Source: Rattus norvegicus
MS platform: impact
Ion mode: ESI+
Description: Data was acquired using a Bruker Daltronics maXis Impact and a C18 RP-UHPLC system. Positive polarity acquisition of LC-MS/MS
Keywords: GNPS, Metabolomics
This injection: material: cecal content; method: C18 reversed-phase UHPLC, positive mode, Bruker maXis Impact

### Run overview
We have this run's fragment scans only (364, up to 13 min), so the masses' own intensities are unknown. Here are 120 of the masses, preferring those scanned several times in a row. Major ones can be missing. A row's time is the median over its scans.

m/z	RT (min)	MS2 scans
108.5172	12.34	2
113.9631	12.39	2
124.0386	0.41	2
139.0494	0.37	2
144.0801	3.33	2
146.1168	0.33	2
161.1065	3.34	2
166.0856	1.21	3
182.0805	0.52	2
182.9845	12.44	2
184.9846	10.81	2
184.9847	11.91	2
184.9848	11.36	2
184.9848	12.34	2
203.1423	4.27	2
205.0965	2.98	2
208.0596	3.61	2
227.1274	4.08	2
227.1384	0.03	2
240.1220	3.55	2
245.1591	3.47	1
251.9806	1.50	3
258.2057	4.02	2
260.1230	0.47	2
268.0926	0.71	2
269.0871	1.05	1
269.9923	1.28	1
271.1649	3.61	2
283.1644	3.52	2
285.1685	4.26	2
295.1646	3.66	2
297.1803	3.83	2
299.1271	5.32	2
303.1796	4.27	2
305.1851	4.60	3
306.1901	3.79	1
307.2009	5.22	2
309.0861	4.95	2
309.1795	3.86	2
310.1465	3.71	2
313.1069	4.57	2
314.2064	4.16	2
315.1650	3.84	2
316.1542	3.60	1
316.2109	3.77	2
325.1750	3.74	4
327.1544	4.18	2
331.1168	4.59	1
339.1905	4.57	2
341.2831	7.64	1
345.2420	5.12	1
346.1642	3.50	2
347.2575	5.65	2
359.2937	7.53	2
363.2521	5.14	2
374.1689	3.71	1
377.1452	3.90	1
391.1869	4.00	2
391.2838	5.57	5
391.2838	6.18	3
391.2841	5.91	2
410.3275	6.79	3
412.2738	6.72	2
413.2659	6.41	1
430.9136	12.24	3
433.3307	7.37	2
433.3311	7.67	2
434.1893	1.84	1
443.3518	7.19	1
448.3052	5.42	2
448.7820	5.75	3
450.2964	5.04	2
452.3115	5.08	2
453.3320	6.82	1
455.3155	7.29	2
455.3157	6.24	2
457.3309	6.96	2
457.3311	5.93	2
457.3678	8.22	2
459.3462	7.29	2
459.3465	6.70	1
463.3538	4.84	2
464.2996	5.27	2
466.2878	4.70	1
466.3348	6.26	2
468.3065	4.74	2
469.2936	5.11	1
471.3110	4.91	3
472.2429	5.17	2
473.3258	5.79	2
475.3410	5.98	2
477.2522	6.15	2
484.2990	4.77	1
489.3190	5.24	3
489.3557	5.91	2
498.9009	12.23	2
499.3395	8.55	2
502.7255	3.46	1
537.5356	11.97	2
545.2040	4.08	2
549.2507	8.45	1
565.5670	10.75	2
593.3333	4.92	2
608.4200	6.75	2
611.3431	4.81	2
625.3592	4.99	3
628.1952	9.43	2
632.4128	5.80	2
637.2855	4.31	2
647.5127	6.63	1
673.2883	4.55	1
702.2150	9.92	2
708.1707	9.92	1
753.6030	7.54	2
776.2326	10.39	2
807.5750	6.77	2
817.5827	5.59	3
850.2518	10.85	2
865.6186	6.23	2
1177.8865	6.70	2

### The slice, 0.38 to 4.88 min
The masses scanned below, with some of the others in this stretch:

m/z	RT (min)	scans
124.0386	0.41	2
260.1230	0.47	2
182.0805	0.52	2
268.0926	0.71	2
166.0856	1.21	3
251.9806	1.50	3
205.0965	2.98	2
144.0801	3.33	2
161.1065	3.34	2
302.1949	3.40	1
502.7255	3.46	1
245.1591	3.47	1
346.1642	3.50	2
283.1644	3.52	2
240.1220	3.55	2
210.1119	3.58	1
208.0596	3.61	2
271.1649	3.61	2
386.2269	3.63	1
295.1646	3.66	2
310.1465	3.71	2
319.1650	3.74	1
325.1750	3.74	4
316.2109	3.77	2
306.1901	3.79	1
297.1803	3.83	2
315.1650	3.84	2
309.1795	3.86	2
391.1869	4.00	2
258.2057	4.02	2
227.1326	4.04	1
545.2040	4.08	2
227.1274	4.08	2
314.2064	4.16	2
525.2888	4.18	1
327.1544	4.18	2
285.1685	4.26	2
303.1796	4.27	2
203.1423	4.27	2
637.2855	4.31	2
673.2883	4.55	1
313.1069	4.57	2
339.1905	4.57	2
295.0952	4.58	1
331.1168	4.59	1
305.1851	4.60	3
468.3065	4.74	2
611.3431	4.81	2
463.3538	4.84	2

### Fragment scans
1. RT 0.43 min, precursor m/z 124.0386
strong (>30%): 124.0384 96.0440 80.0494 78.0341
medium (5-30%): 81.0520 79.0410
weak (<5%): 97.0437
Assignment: Ion formula C6H6NO2+; adduct and structure open. Estimated probability 1.00. Class: Pyridines and derivatives.
Peaks:
- 78.0341 C5H4N+ (CH2O2 lost)
- 79.0410 C5H5N+•
- 80.0494 C5H6N+ (CO2 lost)
- 96.0440 C5H6NO+ (CO lost)
- 124.0384 C6H6NO2+ (precursor)

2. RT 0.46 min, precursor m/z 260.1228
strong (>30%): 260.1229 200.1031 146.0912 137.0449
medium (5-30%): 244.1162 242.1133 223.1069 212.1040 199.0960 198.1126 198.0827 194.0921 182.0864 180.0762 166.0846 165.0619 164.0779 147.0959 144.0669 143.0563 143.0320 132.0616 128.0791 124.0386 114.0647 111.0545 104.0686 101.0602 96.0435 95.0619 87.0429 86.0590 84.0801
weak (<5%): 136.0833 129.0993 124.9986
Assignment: Best ion formula, uncertain: C10H18N3O5+. A better scan would help confirm this. Estimated probability 0.88.
Peaks:
- 84.0801 C5H10N+
- 86.0590 C4H8NO+
- 87.0429 C4H7O2+
- 96.0435 C5H6NO+
- 101.0602 C5H9O2+
- 111.0545 C5H7N2O+
- 114.0647 C4H8N3O+
- 124.0386 C6H6NO2+
- 124.9986 C4HN2O3+
- 137.0449 C4H9O5+
- 146.0912 C5H12N3O2+
- 166.0846 C9H12NO2+ (CH6N2O3 lost)
- 180.0762 C8H10N3O2+
- 194.0921 C9H12N3O2+
- 242.1133 C10H16N3O4+ (H2O lost)
- 260.1229 C10H18N3O5+ (precursor)

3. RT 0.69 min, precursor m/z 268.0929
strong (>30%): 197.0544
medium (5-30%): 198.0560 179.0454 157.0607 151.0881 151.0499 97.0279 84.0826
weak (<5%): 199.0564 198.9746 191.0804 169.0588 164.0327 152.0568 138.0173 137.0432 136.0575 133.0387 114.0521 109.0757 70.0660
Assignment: Ion formula C11H14N3O5+; adduct and structure open. Estimated probability 0.93.
Peaks:
- 97.0279 C5H5O2+
- 137.0432 C4H9O5+
- 151.0499 C7H7N2O2+
- 157.0607 C6H9N2O3+
- 179.0454 C8H7N2O3+ (C3H7NO2 lost)
- 197.0544 C8H9N2O4+ (C3H5NO lost)

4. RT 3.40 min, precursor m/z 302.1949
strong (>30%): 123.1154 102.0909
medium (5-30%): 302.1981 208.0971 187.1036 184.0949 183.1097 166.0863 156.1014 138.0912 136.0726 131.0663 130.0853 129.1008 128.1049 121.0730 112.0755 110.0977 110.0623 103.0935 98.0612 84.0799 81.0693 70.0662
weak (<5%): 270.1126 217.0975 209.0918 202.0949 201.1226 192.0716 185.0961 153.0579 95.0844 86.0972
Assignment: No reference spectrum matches. Tentative formulas, best first: C15H28NO5+, score 0.46. By mass alone: 138.0912 C8H12NO+, 84.0799 C5H10N+, 81.0693 C6H9+. Possible markers: 84.0799 (lysine or pipecolate immonium).

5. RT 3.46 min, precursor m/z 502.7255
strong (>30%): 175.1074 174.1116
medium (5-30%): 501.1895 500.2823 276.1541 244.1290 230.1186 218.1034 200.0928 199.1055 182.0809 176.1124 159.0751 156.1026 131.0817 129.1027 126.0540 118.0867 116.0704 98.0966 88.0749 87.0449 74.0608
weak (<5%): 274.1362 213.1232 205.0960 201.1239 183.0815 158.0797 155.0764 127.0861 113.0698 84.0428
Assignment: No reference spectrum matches. Formula: undetermined. By mass alone: 159.0751 C6H11N2O3+, 129.1027 C6H13N2O+, 118.0867 C5H12NO2+, 116.0704 C5H10NO2+, 98.0966 C6H12N+, 88.0749 C4H10NO+, 74.0608 C3H8NO+.

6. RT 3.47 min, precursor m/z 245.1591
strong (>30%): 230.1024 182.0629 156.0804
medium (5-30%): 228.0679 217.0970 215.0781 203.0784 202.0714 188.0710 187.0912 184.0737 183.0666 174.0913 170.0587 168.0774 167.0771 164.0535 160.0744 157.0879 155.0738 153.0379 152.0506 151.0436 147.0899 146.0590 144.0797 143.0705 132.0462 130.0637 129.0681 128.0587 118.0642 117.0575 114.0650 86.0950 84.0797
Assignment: Best ion formula, uncertain: C10H21N4O3+. A better scan would help confirm this. Much of the strong signal is not assigned to this ion.

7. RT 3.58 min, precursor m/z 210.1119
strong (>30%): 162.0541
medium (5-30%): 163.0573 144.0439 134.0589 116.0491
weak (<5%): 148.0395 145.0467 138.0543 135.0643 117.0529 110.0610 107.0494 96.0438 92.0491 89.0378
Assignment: Ion formula C11H16NO3+; adduct and structure open. Estimated probability 0.99.
Peaks:
- 116.0491 C8H6N+
- 134.0589 C8H8NO+ (C3H8O2 lost)
- 144.0439 C9H6NO+
- 162.0541 C9H8NO2+

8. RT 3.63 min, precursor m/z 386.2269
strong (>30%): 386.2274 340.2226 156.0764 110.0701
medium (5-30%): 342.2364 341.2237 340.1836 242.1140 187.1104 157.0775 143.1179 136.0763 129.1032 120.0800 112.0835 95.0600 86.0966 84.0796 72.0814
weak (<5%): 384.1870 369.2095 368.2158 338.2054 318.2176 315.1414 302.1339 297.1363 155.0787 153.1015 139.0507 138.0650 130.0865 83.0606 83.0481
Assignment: Best ion formula, uncertain: C18H32N3O6+. Estimated probability 0.68.
Peaks:
- 72.0814 C4H10N+
- 83.0481 C5H7O+
- 83.0606 C4H7N2+
- 84.0796 C5H10N+
- 86.0966 C5H12N+
- 95.0600 C5H7N2+
- 110.0701 C5H8N3+
- 120.0800 C8H10N+
- 130.0865 C6H12NO2+
- 138.0650 C6H8N3O+
- 139.0507 C6H7N2O2+
- 143.1179 C7H15N2O+
- 153.1015 C8H13N2O+
- 156.0764 C6H10N3O2+
- 187.1104 C13H15O+
- 302.1339 C12H20N3O6+ (C6H12 lost)
- 338.2054 C17H28N3O4+ (CH4O2 lost)
- 340.1836 C16H26N3O5+ (C2H6O lost)
- 340.2226 C17H30N3O4+ (CH2O2 lost)
- 342.2364 C17H32N3O4+ (CO2 lost)
- 368.2158 C18H30N3O5+ (H2O lost)
- 386.2274 C18H32N3O6+ (precursor)

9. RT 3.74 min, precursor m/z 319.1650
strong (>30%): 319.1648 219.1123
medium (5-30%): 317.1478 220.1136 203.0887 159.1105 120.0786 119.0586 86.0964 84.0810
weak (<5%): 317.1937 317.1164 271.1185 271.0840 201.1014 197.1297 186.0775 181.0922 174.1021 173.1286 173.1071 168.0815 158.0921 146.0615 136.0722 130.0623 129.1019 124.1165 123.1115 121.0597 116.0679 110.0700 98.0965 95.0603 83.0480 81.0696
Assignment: Best ion formula, uncertain: C17H23N2O4+. Estimated probability 0.54.
Peaks:
- 83.0480 C5H7O+
- 84.0810 C5H10N+
- 86.0964 C5H12N+
- 121.0597 C3H9N2O3+
- 173.1071 C11H13N2+
- 173.1286 C8H17N2O2+
- 201.1014 C12H13N2O+
- 219.1123 C12H15N2O2+
- 319.1648 C17H23N2O4+ (precursor)

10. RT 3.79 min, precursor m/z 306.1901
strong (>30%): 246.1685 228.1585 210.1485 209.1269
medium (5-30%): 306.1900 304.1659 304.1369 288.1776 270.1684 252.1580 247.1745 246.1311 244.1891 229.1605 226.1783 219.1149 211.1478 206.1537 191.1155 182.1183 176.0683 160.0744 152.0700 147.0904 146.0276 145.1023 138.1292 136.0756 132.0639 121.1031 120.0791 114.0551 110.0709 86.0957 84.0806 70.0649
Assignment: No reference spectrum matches. Formula: undetermined. Mass differences fit C2H4O2 to 246.1685. By mass alone: 136.0756 C8H10NO+, 132.0639 C5H10NO3+, 114.0551 C5H8NO2+, 86.0957 C5H12N+, 84.0806 C5H10N+, 70.0649 C4H8N+.

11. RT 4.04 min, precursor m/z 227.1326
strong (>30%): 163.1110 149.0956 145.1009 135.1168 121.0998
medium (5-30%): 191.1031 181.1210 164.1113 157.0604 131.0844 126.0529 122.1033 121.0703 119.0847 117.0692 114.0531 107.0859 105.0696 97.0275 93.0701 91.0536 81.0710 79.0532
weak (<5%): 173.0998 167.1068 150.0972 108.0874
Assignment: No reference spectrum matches. Formula: undetermined. By mass alone: 135.1168 C10H15+, 107.0859 C8H11+, 105.0696 C8H9+, 93.0701 C7H9+.

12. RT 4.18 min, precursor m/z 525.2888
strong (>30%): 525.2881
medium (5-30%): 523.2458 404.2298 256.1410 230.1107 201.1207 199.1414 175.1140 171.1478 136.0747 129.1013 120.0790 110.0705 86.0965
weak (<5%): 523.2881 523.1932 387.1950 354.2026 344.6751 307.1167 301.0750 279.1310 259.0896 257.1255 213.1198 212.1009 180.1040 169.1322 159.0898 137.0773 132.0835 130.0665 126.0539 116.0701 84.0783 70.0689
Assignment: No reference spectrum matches. Formula: undetermined. By mass alone: 116.0701 C5H10NO2+, 86.0965 C5H12N+. Possible markers: 86.0965 (leucine or isoleucine immonium).

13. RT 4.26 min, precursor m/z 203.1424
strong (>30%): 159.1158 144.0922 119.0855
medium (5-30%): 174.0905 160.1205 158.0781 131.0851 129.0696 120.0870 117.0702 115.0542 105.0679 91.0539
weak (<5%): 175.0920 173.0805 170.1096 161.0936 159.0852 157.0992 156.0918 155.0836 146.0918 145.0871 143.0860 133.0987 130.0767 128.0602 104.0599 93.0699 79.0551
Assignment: Ion formula C14H19O+; adduct and structure open. Estimated probability 0.99.
Peaks:
- 91.0539 C7H7+
- 115.0542 C9H7+ (C5H12O lost)
- 117.0702 C9H9+ (C5H10O lost)
- 119.0855 C9H11+ (C5H8O lost)
- 129.0696 C10H9+ (C4H10O lost)
- 131.0851 C10H11+ (C4H8O lost)
- 144.0922 C11H12+•
- 159.1158 C12H15+ (C2H4O lost)

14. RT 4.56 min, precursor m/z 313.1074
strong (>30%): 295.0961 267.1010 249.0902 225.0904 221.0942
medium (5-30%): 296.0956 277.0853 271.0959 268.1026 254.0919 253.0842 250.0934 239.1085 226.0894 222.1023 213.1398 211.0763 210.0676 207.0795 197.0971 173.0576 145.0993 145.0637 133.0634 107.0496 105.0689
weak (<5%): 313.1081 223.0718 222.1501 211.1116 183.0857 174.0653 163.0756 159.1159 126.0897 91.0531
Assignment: Ion C18H17O5+, likely [M+H]+ of C18H16O5; structure open. Estimated probability 0.88.
Peaks:
- 105.0689 C8H9+
- 107.0496 C7H7O+
- 133.0634 C9H9O+
- 145.0637 C10H9O+
- 145.0993 C11H13+
- 163.0756 C10H11O2+
- 173.0576 C11H9O2+
- 207.0795 C15H11O+
- 210.0676 C14H10O2+•
- 221.0942 C16H13O+ (C2H4O4 lost)
- 225.0904 C15H13O2+ (C3H4O3 lost)
- 249.0902 C17H13O2+ (CH2O2 + H2O lost)
- 253.0842 C16H13O3+ (C2H4O2 lost)
- 267.1010 C17H15O3+ (CH2O2 lost)
- 271.0959 C16H15O4+ (C2H2O lost)
- 277.0853 C18H13O3+ (2 H2O lost)
- 295.0961 C18H15O4+ (H2O lost)
- 313.1081 C18H17O5+ (precursor)

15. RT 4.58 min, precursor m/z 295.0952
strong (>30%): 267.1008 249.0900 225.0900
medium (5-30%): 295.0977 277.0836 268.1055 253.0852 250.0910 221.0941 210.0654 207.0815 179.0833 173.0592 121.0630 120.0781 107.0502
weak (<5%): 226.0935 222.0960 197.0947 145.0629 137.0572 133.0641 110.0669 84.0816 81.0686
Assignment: Appears at about the same time as scan 14, and the two masses fit one molecule, C18H16O5, as [M+H]+ there and [M+H-H2O]+ here. So this ion is probably C18H15O4+.
Peaks:
- 133.0641 C9H9O+
- 173.0592 C11H9O2+
- 221.0941 C16H13O+ (C2H2O3 lost)
- 225.0900 C15H13O2+ (C3H2O2 lost)
- 249.0900 C17H13O2+ (CH2O2 lost)
- 253.0852 C16H13O3+ (C2H2O lost)
- 267.1008 C17H15O3+ (CO lost)
- 277.0836 C18H13O3+ (H2O lost)
- 295.0977 C18H15O4+ (precursor)

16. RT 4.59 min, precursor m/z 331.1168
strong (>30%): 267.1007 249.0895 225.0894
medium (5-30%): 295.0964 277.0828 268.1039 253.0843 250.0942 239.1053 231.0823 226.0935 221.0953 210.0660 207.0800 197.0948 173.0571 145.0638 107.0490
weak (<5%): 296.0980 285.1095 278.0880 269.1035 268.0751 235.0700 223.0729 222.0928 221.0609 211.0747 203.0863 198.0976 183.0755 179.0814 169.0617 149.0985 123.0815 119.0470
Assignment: Ion C18H19O6+, likely [M+H]+ of C18H18O6; structure open. Estimated probability 1.00.
Peaks:
- 107.0490 C7H7O+
- 145.0638 C10H9O+
- 197.0948 C14H13O+
- 207.0800 C15H11O+
- 221.0953 C16H13O+
- 225.0894 C15H13O2+
- 239.1053 C16H15O2+ (C2H4O4 lost)
- 249.0895 C17H13O2+
- 253.0843 C16H13O3+ (C2H6O3 lost)
- 267.1007 C17H15O3+ (CH2O2 + H2O lost)
- 277.0828 C18H13O3+ (3 H2O lost)
- 285.1095 C17H17O4+ (CH2O2 lost)
- 295.0964 C18H15O4+ (2 H2O lost)

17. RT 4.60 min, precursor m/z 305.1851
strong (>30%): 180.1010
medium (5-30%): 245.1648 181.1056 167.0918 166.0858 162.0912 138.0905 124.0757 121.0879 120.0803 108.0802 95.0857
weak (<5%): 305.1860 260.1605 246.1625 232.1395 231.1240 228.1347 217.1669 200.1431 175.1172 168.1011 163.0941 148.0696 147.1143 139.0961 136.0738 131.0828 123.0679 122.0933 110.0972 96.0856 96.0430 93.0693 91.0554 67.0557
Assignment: Ion formula C17H25N2O3+; adduct and structure open. Estimated probability 0.98.
Peaks:
- 95.0857 C7H11+
- 108.0802 C7H10N+
- 120.0803 C8H10N+
- 124.0757 C7H10NO+
- 138.0905 C8H12NO+
- 162.0912 C10H12NO+
- 166.0858 C9H12NO2+
- 180.1010 C10H14NO2+
- 245.1648 C15H21N2O+ (C2H4O2 lost)
- 305.1860 C17H25N2O3+ (precursor)

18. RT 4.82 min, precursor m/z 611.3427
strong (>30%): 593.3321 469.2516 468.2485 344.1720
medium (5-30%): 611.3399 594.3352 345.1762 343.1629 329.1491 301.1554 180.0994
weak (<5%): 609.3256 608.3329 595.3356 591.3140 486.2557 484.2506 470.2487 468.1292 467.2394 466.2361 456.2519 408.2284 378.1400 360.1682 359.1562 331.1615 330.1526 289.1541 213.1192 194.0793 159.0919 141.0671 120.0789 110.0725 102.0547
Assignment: Ion C33H47N4O7+, likely [M+H]+ of C33H46N4O7; structure open. Estimated probability 0.98. Class: Tetrapyrroles and derivatives.
Ranked candidates for C33H46N4O7 [M+H]+:
- CCC1C(C=C2NC(Cc3[nH]c(CC4NC(=O)C(C(C)O)=C4C)c(C)c3CCC(=O)O)=C(CCC(=O)O)C2C)NC(=O)C1C: 6%
- CC=C1C(O)NC(Cc2[nH]c(C=c3[nH]c(=C(O)C4NC(=O)C(C)C4CC)c(C)c3CCC(=O)O)c(CCC(=O)O)c2C)C1C: 6%
- not listed: 88%
Peaks:
- 329.1491 C18H21N2O4+
- 343.1629 C19H23N2O4+
- 470.2487 C27H36NO6+
- 486.2557 C26H36N3O6+
- 593.3321 C33H45N4O6+ (H2O lost)
- 611.3399 C33H47N4O7+ (precursor)

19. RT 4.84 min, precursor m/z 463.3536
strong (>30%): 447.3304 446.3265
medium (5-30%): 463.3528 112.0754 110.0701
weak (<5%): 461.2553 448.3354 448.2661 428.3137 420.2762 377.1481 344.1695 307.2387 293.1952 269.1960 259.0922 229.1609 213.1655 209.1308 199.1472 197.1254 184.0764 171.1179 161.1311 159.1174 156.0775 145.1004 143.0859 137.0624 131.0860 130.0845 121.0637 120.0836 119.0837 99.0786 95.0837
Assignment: Best ion formula, uncertain: C27H47N2O4+. Estimated probability 0.82.
Peaks:
- 112.0754 C6H10NO+
- 446.3265 C27H44NO4+ (NH3 lost)
- 463.3528 C27H47N2O4+ (precursor)

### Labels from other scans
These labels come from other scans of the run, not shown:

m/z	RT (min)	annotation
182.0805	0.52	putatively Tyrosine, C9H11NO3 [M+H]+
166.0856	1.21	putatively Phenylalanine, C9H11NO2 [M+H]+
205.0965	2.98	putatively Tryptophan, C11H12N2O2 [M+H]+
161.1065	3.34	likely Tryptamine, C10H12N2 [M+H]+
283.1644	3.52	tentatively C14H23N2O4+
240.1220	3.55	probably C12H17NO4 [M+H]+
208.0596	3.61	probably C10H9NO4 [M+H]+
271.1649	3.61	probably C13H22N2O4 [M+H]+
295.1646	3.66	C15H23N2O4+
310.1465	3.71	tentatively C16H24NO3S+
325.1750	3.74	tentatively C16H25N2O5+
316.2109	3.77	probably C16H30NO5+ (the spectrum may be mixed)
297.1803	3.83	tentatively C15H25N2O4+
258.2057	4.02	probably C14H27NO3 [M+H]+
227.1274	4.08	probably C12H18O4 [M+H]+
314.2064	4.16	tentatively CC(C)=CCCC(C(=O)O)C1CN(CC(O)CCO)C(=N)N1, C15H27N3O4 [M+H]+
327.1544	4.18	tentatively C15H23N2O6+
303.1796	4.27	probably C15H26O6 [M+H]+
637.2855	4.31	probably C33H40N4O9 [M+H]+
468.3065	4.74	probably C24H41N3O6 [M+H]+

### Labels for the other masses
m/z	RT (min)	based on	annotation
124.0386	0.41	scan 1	C6H6NO2+
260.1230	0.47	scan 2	tentatively C10H18N3O5+
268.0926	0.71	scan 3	C11H14N3O5+
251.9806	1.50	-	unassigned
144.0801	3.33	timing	probably [M+H-NH3]+ of the molecule that gives 161.1065 (likely Tryptamine)
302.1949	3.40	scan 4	unassigned
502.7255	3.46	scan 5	unassigned
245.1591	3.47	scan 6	tentatively C10H21N4O3+ (the spectrum may be mixed)
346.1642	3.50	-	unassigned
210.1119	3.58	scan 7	C11H16NO3+
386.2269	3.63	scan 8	tentatively C18H32N3O6+
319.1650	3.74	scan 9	tentatively C17H23N2O4+
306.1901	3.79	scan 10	unassigned
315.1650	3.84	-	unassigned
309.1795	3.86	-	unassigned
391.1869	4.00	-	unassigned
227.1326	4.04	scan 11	unassigned
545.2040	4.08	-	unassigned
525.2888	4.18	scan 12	unassigned
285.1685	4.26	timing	probably [M+H-H2O]+ of the molecule that gives 303.1796 (C15H26O6)
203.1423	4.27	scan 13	C14H19O+
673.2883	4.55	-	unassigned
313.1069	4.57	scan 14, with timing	probably [M+H-H2O]+ of the molecule that gives 331.1168 (C18H18O6)
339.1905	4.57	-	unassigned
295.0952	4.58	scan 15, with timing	probably [M+H-2H2O]+ of the molecule that gives 331.1168 (C18H18O6)
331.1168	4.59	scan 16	probably C18H18O6 [M+H]+
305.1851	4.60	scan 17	C17H25N2O3+
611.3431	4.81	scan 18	probably C33H46N4O7 [M+H]+
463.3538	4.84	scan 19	tentatively C27H47N2O4+

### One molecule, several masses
- At 3.34 min, 2 masses probably come from one molecule, likely Tryptamine (C10H12N2): 161.1065 [M+H]+ and 144.0801 [M+H-NH3]+.
- At 4.27 min, 2 masses probably come from one molecule, C15H26O6: 303.1796 [M+H]+ and 285.1685 [M+H-H2O]+.
- At 4.59 min, 3 masses probably come from one molecule, C18H18O6: 331.1168 [M+H]+, 313.1069 [M+H-H2O]+ and 295.0952 [M+H-2H2O]+.